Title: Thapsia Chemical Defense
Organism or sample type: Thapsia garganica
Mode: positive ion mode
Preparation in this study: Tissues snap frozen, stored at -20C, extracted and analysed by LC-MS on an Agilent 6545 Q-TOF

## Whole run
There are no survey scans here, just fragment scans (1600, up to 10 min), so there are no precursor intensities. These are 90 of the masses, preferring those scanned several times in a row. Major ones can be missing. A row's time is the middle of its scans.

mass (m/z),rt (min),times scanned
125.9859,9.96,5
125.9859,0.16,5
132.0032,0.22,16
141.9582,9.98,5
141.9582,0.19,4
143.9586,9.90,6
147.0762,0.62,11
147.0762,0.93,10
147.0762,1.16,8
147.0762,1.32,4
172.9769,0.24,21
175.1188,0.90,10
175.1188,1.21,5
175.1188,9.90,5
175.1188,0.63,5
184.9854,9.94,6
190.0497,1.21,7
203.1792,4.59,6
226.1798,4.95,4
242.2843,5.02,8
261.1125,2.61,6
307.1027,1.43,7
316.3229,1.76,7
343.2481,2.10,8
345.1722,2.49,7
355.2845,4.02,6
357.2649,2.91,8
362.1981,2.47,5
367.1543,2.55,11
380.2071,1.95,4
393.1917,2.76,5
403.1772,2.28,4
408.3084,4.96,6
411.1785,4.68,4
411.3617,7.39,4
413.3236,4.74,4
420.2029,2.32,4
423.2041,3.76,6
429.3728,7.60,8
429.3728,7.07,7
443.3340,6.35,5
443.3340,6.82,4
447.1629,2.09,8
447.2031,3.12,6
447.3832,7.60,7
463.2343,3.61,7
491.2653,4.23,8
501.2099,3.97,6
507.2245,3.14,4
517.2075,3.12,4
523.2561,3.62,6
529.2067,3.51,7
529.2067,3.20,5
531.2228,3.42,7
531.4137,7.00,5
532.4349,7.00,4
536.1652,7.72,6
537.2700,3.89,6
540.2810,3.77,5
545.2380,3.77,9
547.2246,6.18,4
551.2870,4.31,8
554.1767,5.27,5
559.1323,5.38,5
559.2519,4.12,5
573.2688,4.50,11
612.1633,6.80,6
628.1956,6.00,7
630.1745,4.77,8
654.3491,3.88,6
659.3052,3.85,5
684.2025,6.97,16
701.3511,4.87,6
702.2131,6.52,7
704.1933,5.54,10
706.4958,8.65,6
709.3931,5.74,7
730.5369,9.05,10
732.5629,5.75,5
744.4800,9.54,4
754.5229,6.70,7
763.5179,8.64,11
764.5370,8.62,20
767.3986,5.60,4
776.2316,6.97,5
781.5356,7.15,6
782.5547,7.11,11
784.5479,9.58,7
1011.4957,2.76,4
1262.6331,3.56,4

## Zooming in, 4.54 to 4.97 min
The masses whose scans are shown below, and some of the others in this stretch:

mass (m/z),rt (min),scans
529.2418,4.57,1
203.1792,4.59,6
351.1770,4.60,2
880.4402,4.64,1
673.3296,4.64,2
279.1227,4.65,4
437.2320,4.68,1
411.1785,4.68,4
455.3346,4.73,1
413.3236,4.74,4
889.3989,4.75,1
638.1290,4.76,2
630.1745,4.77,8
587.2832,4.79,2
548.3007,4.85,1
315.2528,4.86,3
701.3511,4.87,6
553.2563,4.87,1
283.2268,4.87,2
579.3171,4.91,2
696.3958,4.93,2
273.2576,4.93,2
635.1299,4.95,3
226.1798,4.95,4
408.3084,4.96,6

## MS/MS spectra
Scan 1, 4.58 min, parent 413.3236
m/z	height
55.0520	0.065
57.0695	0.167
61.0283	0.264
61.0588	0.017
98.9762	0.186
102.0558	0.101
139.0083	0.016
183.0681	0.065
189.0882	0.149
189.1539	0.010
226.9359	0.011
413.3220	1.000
C22H46NaO5+; most likely C22H46O5 as [M+Na]+. No structure assigned. This scan alone may not settle the call. Estimated probability 0.76.
Possible structures for C22H46O5 [M+Na]+ (probability):
- 2-[2-[2-(2-tetradecoxyethoxy)ethoxy]ethoxy]ethanol, CCCCCCCCCCCCCCOCCOCCOCCOCCO (0.35)
- none of these (0.65)
Peak formulas, by exact mass:
- 57.0695 = C4H9+
- 61.0283 = C2H5O2+
- 413.3220 = C22H46NaO5+ precursor

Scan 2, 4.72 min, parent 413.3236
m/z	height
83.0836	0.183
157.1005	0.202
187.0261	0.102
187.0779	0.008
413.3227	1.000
Best ion formula, uncertain: C22H46NaO5+. This scan alone may not settle the call.

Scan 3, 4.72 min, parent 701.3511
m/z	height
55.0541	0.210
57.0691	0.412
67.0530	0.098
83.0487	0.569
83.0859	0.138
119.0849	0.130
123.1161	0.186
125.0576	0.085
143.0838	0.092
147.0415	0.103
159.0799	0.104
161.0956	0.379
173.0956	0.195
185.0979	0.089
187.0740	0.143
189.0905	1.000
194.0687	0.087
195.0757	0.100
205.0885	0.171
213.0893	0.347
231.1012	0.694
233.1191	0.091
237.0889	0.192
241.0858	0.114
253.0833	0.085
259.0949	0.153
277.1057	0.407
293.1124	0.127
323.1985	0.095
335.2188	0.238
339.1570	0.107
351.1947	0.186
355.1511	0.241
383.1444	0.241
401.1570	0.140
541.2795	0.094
Best ion formula, uncertain: C36H54NaO12+. Estimated probability 0.68.
Peak formulas, by exact mass:
- 55.0541 = C4H7+
- 57.0691 = C4H9+
- 67.0530 = C5H7+
- 83.0487 = C5H7O+
- 83.0859 = C6H11+
- 119.0849 = C9H11+
- 123.1161 = C9H15+
- 125.0576 = C5H10NaO2+
- 147.0415 = C7H8NaO2+
- 159.0799 = C11H11O+
- 161.0956 = C11H13O+
- 173.0956 = C12H13O+
- 187.0740 = C12H11O2+
- 189.0905 = C12H13O2+
- 213.0893 = C14H13O2+
- 231.1012 = C14H15O3+
- 241.0858 = C15H13O3+
- 253.0833 = C14H14NaO3+
- 277.1057 = C15H17O5+
- 293.1124 = C17H18NaO3+
- 351.1947 = C23H27O3+
- 383.1444 = C20H24NaO6+
- 541.2795 = C31H41O8+

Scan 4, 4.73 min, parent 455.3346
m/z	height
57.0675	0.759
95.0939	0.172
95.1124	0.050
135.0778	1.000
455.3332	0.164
Best ion formula, uncertain: C24H48NaO6+. Estimated probability 0.52.
Peak formulas, by exact mass:
- 135.0778 = C7H12NaO+
- 455.3332 = C24H48NaO6+ precursor

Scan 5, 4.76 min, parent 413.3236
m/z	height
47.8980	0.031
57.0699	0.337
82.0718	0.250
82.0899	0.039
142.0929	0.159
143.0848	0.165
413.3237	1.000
Best ion formula, uncertain: C22H46NaO5+. This scan alone may not settle the call.

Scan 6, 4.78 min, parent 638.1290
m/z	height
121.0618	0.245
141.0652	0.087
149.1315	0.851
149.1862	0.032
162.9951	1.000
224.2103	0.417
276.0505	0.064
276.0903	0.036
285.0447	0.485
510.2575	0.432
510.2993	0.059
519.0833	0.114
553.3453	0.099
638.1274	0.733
Small ions: 149.1315 C11H17+, 141.0652 C6H9N2O2+.

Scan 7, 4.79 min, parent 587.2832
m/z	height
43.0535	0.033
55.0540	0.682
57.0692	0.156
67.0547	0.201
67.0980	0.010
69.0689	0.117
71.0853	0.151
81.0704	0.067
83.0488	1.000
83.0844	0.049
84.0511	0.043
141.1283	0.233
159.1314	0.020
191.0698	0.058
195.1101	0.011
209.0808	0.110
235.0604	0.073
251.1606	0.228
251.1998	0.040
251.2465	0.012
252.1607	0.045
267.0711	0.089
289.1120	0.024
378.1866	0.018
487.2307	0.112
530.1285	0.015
C30H44NaO10+; most likely C30H44O10 as [M+Na]+. No structure assigned. Estimated probability 0.88.
Possible structures for C30H44O10 [M+Na]+ (probability):
- CC=C(C)C(=O)OC(c1cc(OC)c2c(c1)OCO2)C(C)OC(=O)C(C)(O)C(C)OC(=O)CCCCCCCC (in silico) (0.15)
- none of these (0.85)
Peak formulas, by exact mass:
- 55.0540 = C4H7+
- 57.0692 = C4H9+
- 67.0547 = C5H7+
- 69.0689 = C5H9+
- 71.0853 = C5H11+
- 81.0704 = C6H9+
- 83.0488 = C5H7O+
- 83.0844 = C6H11+
- 191.0698 = C11H11O3+
- 209.0808 = C11H13O4+
- 235.0604 = C12H11O5+
- 251.1606 = C13H24NaO3+
- 267.0711 = C9H15O9+

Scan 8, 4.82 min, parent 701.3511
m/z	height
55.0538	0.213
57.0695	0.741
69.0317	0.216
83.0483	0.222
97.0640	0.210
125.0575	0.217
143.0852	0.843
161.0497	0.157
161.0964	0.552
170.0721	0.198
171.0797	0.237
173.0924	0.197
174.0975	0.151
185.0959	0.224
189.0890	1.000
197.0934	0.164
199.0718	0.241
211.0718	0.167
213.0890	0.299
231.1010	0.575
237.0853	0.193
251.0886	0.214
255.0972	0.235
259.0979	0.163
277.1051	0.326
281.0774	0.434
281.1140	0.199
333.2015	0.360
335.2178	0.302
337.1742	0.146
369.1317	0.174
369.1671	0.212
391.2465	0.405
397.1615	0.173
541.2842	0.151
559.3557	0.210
Best ion formula, uncertain: C36H54NaO12+. Estimated probability 0.58.
Peak formulas, by exact mass:
- 55.0538 = C4H7+
- 57.0695 = C4H9+
- 69.0317 = C2H6NaO+
- 83.0483 = C5H7O+
- 97.0640 = C6H9O+
- 125.0575 = C5H10NaO2+
- 143.0852 = C11H11+
- 161.0964 = C11H13O+
- 170.0721 = C12H10O+•
- 171.0797 = C12H11O+
- 173.0924 = C10H14NaO+
- 185.0959 = C13H13O+
- 189.0890 = C10H14NaO2+
- 197.0934 = C12H14NaO+
- 199.0718 = C11H12NaO2+
- 211.0718 = C12H12NaO2+
- 231.1010 = C14H15O3+
- 251.0886 = C11H16NaO5+
- 255.0972 = C14H16NaO3+
- 281.0774 = C15H14NaO4+
- 281.1140 = C16H18NaO3+
- 333.2015 = C18H30NaO4+
- 335.2178 = C18H32NaO4+
- 337.1742 = C20H26NaO3+

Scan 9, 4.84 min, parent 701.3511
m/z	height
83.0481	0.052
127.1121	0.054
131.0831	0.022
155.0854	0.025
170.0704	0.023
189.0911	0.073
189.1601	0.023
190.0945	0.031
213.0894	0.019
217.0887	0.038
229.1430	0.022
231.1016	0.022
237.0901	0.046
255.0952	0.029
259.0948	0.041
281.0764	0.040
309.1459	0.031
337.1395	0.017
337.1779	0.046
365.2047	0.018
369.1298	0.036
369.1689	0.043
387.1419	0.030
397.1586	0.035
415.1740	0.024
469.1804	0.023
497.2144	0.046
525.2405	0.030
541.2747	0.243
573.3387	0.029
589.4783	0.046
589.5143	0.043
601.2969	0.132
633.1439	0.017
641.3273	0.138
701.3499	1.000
Tentatively CC=C(C)C(=O)OC1C(C)=C2C(C1OC(=O)CCCCCCC)C(C)(OC(=O)CCC)CC(OC(=O)CCC)C1(O)C2OC(=O)C1(C)O or a related isomer (C36H54O12, [M+Na]+). Estimated probability 0.51. Class: Carboxylic acids and derivatives.
Possible structures for C36H54O12 [M+Na]+ (probability):
- CC=C(C)C(=O)OC1C(C)=C2C(C1OC(=O)CCCCCCC)C(C)(OC(=O)CCC)CC(OC(=O)CCC)C1(O)C2OC(=O)C1(C)O (0.31)
- CC=C(C)C(=O)OC1C(C)=C2C(C1OC(=O)CCCCCCC)C(C)(OC(C)=O)CC(O)C1(OC(=O)CCCCC)C2OC(=O)C1(C)O (0.08)
- none of these (0.61)
Peak formulas, by exact mass:
- 83.0481 = C5H7O+
- 127.1121 = C8H15O+
- 155.0854 = C12H11+
- 189.0911 = C12H13O2+
- 213.0894 = C14H13O2+
- 229.1430 = C12H21O4+
- 231.1016 = C14H15O3+
- 237.0901 = C16H13O2+
- 281.0764 = C15H14NaO4+
- 337.1395 = C19H22NaO4+
- 369.1689 = C22H25O5+
- 397.1586 = C21H26NaO6+
- 469.1804 = C24H30NaO8+
- 497.2144 = C26H34NaO8+
- 641.3273 = C34H50NaO10+
- 701.3499 = C36H54NaO12+ precursor

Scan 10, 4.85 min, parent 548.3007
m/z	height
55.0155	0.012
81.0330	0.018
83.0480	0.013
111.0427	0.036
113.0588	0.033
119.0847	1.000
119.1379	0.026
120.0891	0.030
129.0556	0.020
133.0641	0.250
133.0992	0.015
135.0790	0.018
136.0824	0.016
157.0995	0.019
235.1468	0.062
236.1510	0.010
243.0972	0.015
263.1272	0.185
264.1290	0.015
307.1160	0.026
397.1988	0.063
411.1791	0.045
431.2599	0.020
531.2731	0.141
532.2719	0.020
C33H42NO6+; most likely C33H38O6 as [M+NH4]+. No structure assigned. This scan alone may not settle the call. Estimated probability 0.83.
Peak formulas, by exact mass:
- 119.0847 = C9H11+
- 133.0641 = C9H9O+
- 235.1468 = C18H19+
- 263.1272 = C15H19O4+
- 397.1988 = C24H29O5+
- 411.1791 = C24H27O6+
- 531.2731 = C33H39O6+

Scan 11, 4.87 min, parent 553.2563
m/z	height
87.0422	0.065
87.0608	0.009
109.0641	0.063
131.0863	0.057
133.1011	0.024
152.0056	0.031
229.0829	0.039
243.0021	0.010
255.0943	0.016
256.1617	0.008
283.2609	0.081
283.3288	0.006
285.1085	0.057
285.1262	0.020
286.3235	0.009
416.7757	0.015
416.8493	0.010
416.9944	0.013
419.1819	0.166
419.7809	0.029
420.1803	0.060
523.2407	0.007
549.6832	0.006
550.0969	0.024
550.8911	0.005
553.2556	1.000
Appears at about the same time as scan 10, and together they fit one molecule, C33H38O6, as [M+NH4]+ there and [M+Na]+ here. The ion is then C33H38NaO6+.
Peak formulas, by exact mass:
- 109.0641 = C7H9O+
- 133.1011 = C10H13+
- 229.0829 = C12H14NaO3+
- 285.1085 = C15H18NaO4+
- 285.1262 = C21H17O+
- 523.2407 = C32H36NaO5+
- 553.2556 = C33H38NaO6+ precursor

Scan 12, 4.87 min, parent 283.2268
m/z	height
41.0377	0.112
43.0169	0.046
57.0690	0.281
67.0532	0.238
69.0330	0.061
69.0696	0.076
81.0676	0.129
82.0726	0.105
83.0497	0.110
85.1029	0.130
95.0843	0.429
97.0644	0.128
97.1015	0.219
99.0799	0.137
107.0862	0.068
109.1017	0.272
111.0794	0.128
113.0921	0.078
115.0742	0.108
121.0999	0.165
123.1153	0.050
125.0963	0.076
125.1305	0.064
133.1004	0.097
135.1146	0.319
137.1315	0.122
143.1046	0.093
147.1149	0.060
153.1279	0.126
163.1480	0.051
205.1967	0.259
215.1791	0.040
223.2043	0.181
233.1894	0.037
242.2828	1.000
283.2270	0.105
Best ion formula, uncertain: C17H31O3+. Estimated probability 0.87.
Peak formulas, by exact mass:
- 41.0377 = C3H5+
- 43.0169 = C2H3O+
- 57.0690 = C4H9+
- 67.0532 = C5H7+
- 69.0330 = C4H5O+
- 69.0696 = C5H9+
- 83.0497 = C5H7O+
- 95.0843 = C7H11+
- 97.0644 = C6H9O+
- 97.1015 = C7H13+
- 99.0799 = C6H11O+
- 107.0862 = C8H11+
- 109.1017 = C8H13+
- 111.0794 = C7H11O+
- 115.0742 = C6H11O2+
- 121.0999 = C9H13+
- 125.0963 = C8H13O+
- 133.1004 = C10H13+
- 137.1315 = C10H17+
- 153.1279 = C10H17O+
- 163.1480 = C12H19+
- 215.1791 = C16H23+
- 223.2043 = C15H27O+
- 283.2270 = C17H31O3+ precursor

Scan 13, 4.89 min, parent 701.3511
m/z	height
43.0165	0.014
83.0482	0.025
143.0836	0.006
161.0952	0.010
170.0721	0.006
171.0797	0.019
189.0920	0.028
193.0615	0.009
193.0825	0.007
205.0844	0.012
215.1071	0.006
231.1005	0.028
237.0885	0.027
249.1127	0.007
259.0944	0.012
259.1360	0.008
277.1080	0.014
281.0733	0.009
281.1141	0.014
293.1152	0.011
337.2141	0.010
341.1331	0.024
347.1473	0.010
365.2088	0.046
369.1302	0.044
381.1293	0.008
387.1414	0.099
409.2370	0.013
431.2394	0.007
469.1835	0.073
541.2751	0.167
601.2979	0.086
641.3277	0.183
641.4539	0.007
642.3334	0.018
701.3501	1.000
C36H54NaO12+; most likely C36H54O12 as [M+Na]+. No structure assigned. Estimated probability 0.90.
Possible structures for C36H54O12 [M+Na]+ (probability):
- CC=C(C)C(=O)OC1C(C)=C2C(C1OC(=O)CCCCCCCCC)C(C)(OC(C)=O)CC(OC(=O)CCC)C1(O)C2OC(=O)C1(C)O (in silico) (0.11)
- CC=C(C)C(=O)OC1C(C)=C2C(C1OC(=O)CCCCCCC)C(C)(OC(=O)CCC)CC(OC(=O)CCC)C1(O)C2OC(=O)C1(C)O (0.09)
- CC=C(C)C(=O)OC1C(C)=C2C(C1OC(=O)CCCCC(C)CC)C(C)(OC(C)=O)CC(OC(=O)C(C)CC)C1(O)C2OC(=O)C1(C)O (0.06)
- none of these (0.74)
Peak formulas, by exact mass:
- 83.0482 = C5H7O+
- 161.0952 = C11H13O+
- 171.0797 = C12H11O+
- 193.0615 = C12H10NaO+
- 205.0844 = C12H13O3+
- 231.1005 = C14H15O3+
- 237.0885 = C14H14NaO2+
- 281.1141 = C16H18NaO3+
- 381.1293 = C20H22NaO6+
- 409.2370 = C26H33O4+
- 469.1835 = C24H30NaO8+
- 641.3277 = C34H50NaO10+
- 701.3501 = C36H54NaO12+ precursor

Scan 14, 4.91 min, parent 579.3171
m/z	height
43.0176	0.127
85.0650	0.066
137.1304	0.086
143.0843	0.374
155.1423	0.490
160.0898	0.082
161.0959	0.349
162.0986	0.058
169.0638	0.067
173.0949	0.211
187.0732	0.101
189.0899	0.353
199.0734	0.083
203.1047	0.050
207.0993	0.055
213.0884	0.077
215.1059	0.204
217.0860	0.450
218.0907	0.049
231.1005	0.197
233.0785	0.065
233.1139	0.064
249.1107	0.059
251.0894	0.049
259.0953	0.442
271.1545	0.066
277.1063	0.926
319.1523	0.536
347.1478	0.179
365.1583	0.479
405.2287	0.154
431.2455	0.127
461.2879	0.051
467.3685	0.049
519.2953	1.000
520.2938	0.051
C31H47O10+; most likely C31H46O10 as [M+H]+. No structure assigned. Estimated probability 0.75.
Peak formulas, by exact mass:
- 43.0176 = C2H3O+
- 85.0650 = C5H9O+
- 143.0843 = C11H11+
- 155.1423 = C10H19O+
- 161.0959 = C11H13O+
- 169.0638 = C12H9O+
- 173.0949 = C12H13O+
- 189.0899 = C12H13O2+
- 199.0734 = C13H11O2+
- 203.1047 = C13H15O2+
- 215.1059 = C14H15O2+
- 217.0860 = C13H13O3+
- 231.1005 = C14H15O3+
- 233.0785 = C13H13O4+
- 249.1107 = C14H17O4+
- 251.0894 = C13H15O5+
- 259.0953 = C15H15O4+
- 271.1545 = C14H23O5+
- 277.1063 = C15H17O5+
- 319.1523 = C18H23O5+
- 347.1478 = C19H23O6+
- 365.1583 = C19H25O7+
- 461.2879 = C27H41O6+
- 519.2953 = C29H43O8+

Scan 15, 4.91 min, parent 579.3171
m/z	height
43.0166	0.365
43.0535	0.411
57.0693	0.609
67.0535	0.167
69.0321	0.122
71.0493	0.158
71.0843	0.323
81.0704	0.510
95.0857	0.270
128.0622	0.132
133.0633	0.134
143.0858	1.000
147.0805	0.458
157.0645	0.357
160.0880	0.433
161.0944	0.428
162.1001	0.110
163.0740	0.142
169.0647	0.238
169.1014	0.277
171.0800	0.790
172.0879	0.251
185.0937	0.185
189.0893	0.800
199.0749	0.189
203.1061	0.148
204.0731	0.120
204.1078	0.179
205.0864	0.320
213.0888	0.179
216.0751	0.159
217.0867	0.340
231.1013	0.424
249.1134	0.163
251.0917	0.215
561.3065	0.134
C31H47O10+; most likely C31H46O10 as [M+H]+. No structure assigned. Estimated probability 0.75.
Peak formulas, by exact mass:
- 43.0535 = C3H7+
- 57.0693 = C4H9+
- 67.0535 = C5H7+
- 71.0493 = C4H7O+
- 71.0843 = C5H11+
- 81.0704 = C6H9+
- 95.0857 = C7H11+
- 128.0622 = C10H8+•
- 133.0633 = C9H9O+
- 143.0858 = C11H11+
- 147.0805 = C10H11O+
- 157.0645 = C11H9O+
- 160.0880 = C11H12O+•
- 163.0740 = C10H11O2+
- 169.0647 = C12H9O+
- 169.1014 = C13H13+
- 171.0800 = C12H11O+
- 172.0879 = C12H12O+•
- 189.0893 = C12H13O2+
- 199.0749 = C13H11O2+
- 203.1061 = C13H15O2+
- 205.0864 = C12H13O3+
- 231.1013 = C14H15O3+
- 251.0917 = C13H15O5+
- 561.3065 = C31H45O9+

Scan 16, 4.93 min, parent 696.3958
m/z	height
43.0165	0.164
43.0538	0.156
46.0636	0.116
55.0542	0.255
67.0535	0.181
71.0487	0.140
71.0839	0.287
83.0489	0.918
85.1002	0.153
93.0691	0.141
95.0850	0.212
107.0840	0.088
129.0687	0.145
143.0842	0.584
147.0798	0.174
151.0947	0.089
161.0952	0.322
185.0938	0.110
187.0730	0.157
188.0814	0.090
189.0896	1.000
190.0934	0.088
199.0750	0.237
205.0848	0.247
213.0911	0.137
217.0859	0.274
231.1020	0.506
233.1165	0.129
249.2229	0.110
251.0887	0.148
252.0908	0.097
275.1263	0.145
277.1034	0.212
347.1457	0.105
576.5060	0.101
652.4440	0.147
Elutes with scan 9, and the two masses fit one molecule, C36H54O12, as [M+Na]+ there and [M+NH4]+ here. Tentatively CC=C(C)C(=O)OC1C(C)=C2C(C1OC(=O)CCCCCCC)C(C)(OC(=O)CCC)CC(OC(=O)CCC)C1(O)C2OC(=O)C1(C)O or a related isomer (C36H54O12, [M+NH4]+). Estimated probability 0.51. Class: Carboxylic acids and derivatives.
Possible structures for C36H54O12 [M+NH4]+ (probability):
- CC=C(C)C(=O)OC1C(C)=C2C(C1OC(=O)CCCCCCC)C(C)(OC(=O)CCC)CC(OC(=O)CCC)C1(O)C2OC(=O)C1(C)O (0.23)
- none of these (0.77)
Peak formulas, by exact mass:
- 43.0538 = C3H7+
- 55.0542 = C4H7+
- 67.0535 = C5H7+
- 71.0487 = C4H7O+
- 83.0489 = C5H7O+
- 85.1002 = C6H13+
- 93.0691 = C7H9+
- 95.0850 = C7H11+
- 129.0687 = C10H9+
- 143.0842 = C11H11+
- 147.0798 = C10H11O+
- 161.0952 = C11H13O+
- 189.0896 = C12H13O2+
- 199.0750 = C13H11O2+
- 205.0848 = C12H13O3+
- 213.0911 = C14H13O2+
- 217.0859 = C13H13O3+
- 231.1020 = C14H15O3+
- 233.1165 = C14H17O3+
- 275.1263 = C16H19O4+
- 347.1457 = C19H23O6+

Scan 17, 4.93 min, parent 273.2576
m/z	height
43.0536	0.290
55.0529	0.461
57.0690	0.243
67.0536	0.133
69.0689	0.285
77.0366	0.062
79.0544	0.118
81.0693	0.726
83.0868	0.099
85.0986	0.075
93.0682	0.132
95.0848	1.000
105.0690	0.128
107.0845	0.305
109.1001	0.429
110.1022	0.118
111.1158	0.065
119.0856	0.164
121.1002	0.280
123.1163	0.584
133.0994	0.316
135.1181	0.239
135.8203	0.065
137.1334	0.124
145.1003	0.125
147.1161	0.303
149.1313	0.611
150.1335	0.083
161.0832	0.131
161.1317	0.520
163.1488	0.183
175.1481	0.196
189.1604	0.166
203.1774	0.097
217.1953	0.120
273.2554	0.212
Composition C20H33+; not identified further. Estimated probability 1.00.
Peak formulas, by exact mass:
- 43.0536 = C3H7+
- 57.0690 = C4H9+
- 67.0536 = C5H7+
- 69.0689 = C5H9+
- 79.0544 = C6H7+
- 81.0693 = C6H9+
- 95.0848 = C7H11+
- 105.0690 = C8H9+
- 107.0845 = C8H11+
- 109.1001 = C8H13+
- 111.1158 = C8H15+
- 119.0856 = C9H11+
- 121.1002 = C9H13+
- 123.1163 = C9H15+
- 145.1003 = C11H13+
- 147.1161 = C11H15+
- 149.1313 = C11H17+
- 161.1317 = C12H17+
- 175.1481 = C13H19+
- 203.1774 = C15H23+
- 217.1953 = C16H25+
- 273.2554 = C20H33+ precursor

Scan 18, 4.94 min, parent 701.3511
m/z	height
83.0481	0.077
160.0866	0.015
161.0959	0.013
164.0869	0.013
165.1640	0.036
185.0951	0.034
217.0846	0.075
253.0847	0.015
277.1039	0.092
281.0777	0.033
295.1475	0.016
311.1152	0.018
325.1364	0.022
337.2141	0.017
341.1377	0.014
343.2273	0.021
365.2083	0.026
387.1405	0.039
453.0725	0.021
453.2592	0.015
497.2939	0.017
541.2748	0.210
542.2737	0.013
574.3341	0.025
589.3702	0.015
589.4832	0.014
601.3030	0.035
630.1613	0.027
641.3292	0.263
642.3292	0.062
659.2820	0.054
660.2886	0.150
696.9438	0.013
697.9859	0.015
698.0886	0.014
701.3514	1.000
Best ion formula, uncertain: C36H54NaO12+. Estimated probability 0.84.
Peak formulas, by exact mass:
- 83.0481 = C5H7O+
- 161.0959 = C11H13O+
- 165.1640 = C12H21+
- 185.0951 = C13H13O+
- 217.0846 = C13H13O3+
- 253.0847 = C16H13O3+
- 277.1039 = C13H18NaO5+
- 281.0777 = C15H14NaO4+
- 295.1475 = C23H19+
- 341.1377 = C20H21O5+
- 343.2273 = C22H31O3+
- 497.2939 = C23H45O11+
- 701.3514 = C36H54NaO12+ precursor

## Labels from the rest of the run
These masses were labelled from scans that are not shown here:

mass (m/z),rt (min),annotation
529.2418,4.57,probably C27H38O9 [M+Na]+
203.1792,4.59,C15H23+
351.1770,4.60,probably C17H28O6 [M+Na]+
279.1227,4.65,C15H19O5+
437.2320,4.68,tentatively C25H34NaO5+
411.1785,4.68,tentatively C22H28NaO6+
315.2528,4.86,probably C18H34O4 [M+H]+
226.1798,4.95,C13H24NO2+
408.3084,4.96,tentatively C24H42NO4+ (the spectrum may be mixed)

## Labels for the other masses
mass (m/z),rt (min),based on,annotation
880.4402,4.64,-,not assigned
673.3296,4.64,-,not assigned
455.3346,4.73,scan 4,tentatively C24H48NaO6+
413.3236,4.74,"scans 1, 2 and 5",probably C22H46O5 [M+Na]+
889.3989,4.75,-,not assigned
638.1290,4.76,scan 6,not assigned
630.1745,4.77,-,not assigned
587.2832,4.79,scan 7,probably C30H44O10 [M+Na]+
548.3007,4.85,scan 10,probably C33H38O6 [M+NH4]+
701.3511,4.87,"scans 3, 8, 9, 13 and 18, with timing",probably [M+Na]+ of the molecule that gives 696.3958 (C36H54O12)
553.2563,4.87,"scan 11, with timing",probably [M+Na]+ of the molecule that gives 548.3007 (C33H38O6)
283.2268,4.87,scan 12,tentatively C17H31O3+
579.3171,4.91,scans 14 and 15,probably C31H46O10 [M+H]+
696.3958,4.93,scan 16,"tentatively CC=C(C)C(=O)OC1C(C)=C2C(C1OC(=O)CCCCCCC)C(C)(OC(=O)CCC)CC(OC(=O)CCC)C1(O)C2OC(=O)C1(C)O or an isomer, C36H54O12 [M+NH4]+"
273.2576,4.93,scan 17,C20H33+
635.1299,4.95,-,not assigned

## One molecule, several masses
- At 4.85 min, 2 masses probably come from one molecule, C33H38O6: 548.3007 [M+NH4]+ and 553.2563 [M+Na]+.
- At 4.93 min, 2 masses probably come from one molecule, tentatively CC=C(C)C(=O)OC1C(C)=C2C(C1OC(=O)CCCCCCC)C(C)(OC(=O)CCC)CC(OC(=O)CCC)C1(O)C2OC(=O)C1(C)O or an isomer (C36H54O12): 696.3958 [M+NH4]+ and 701.3511 [M+Na]+.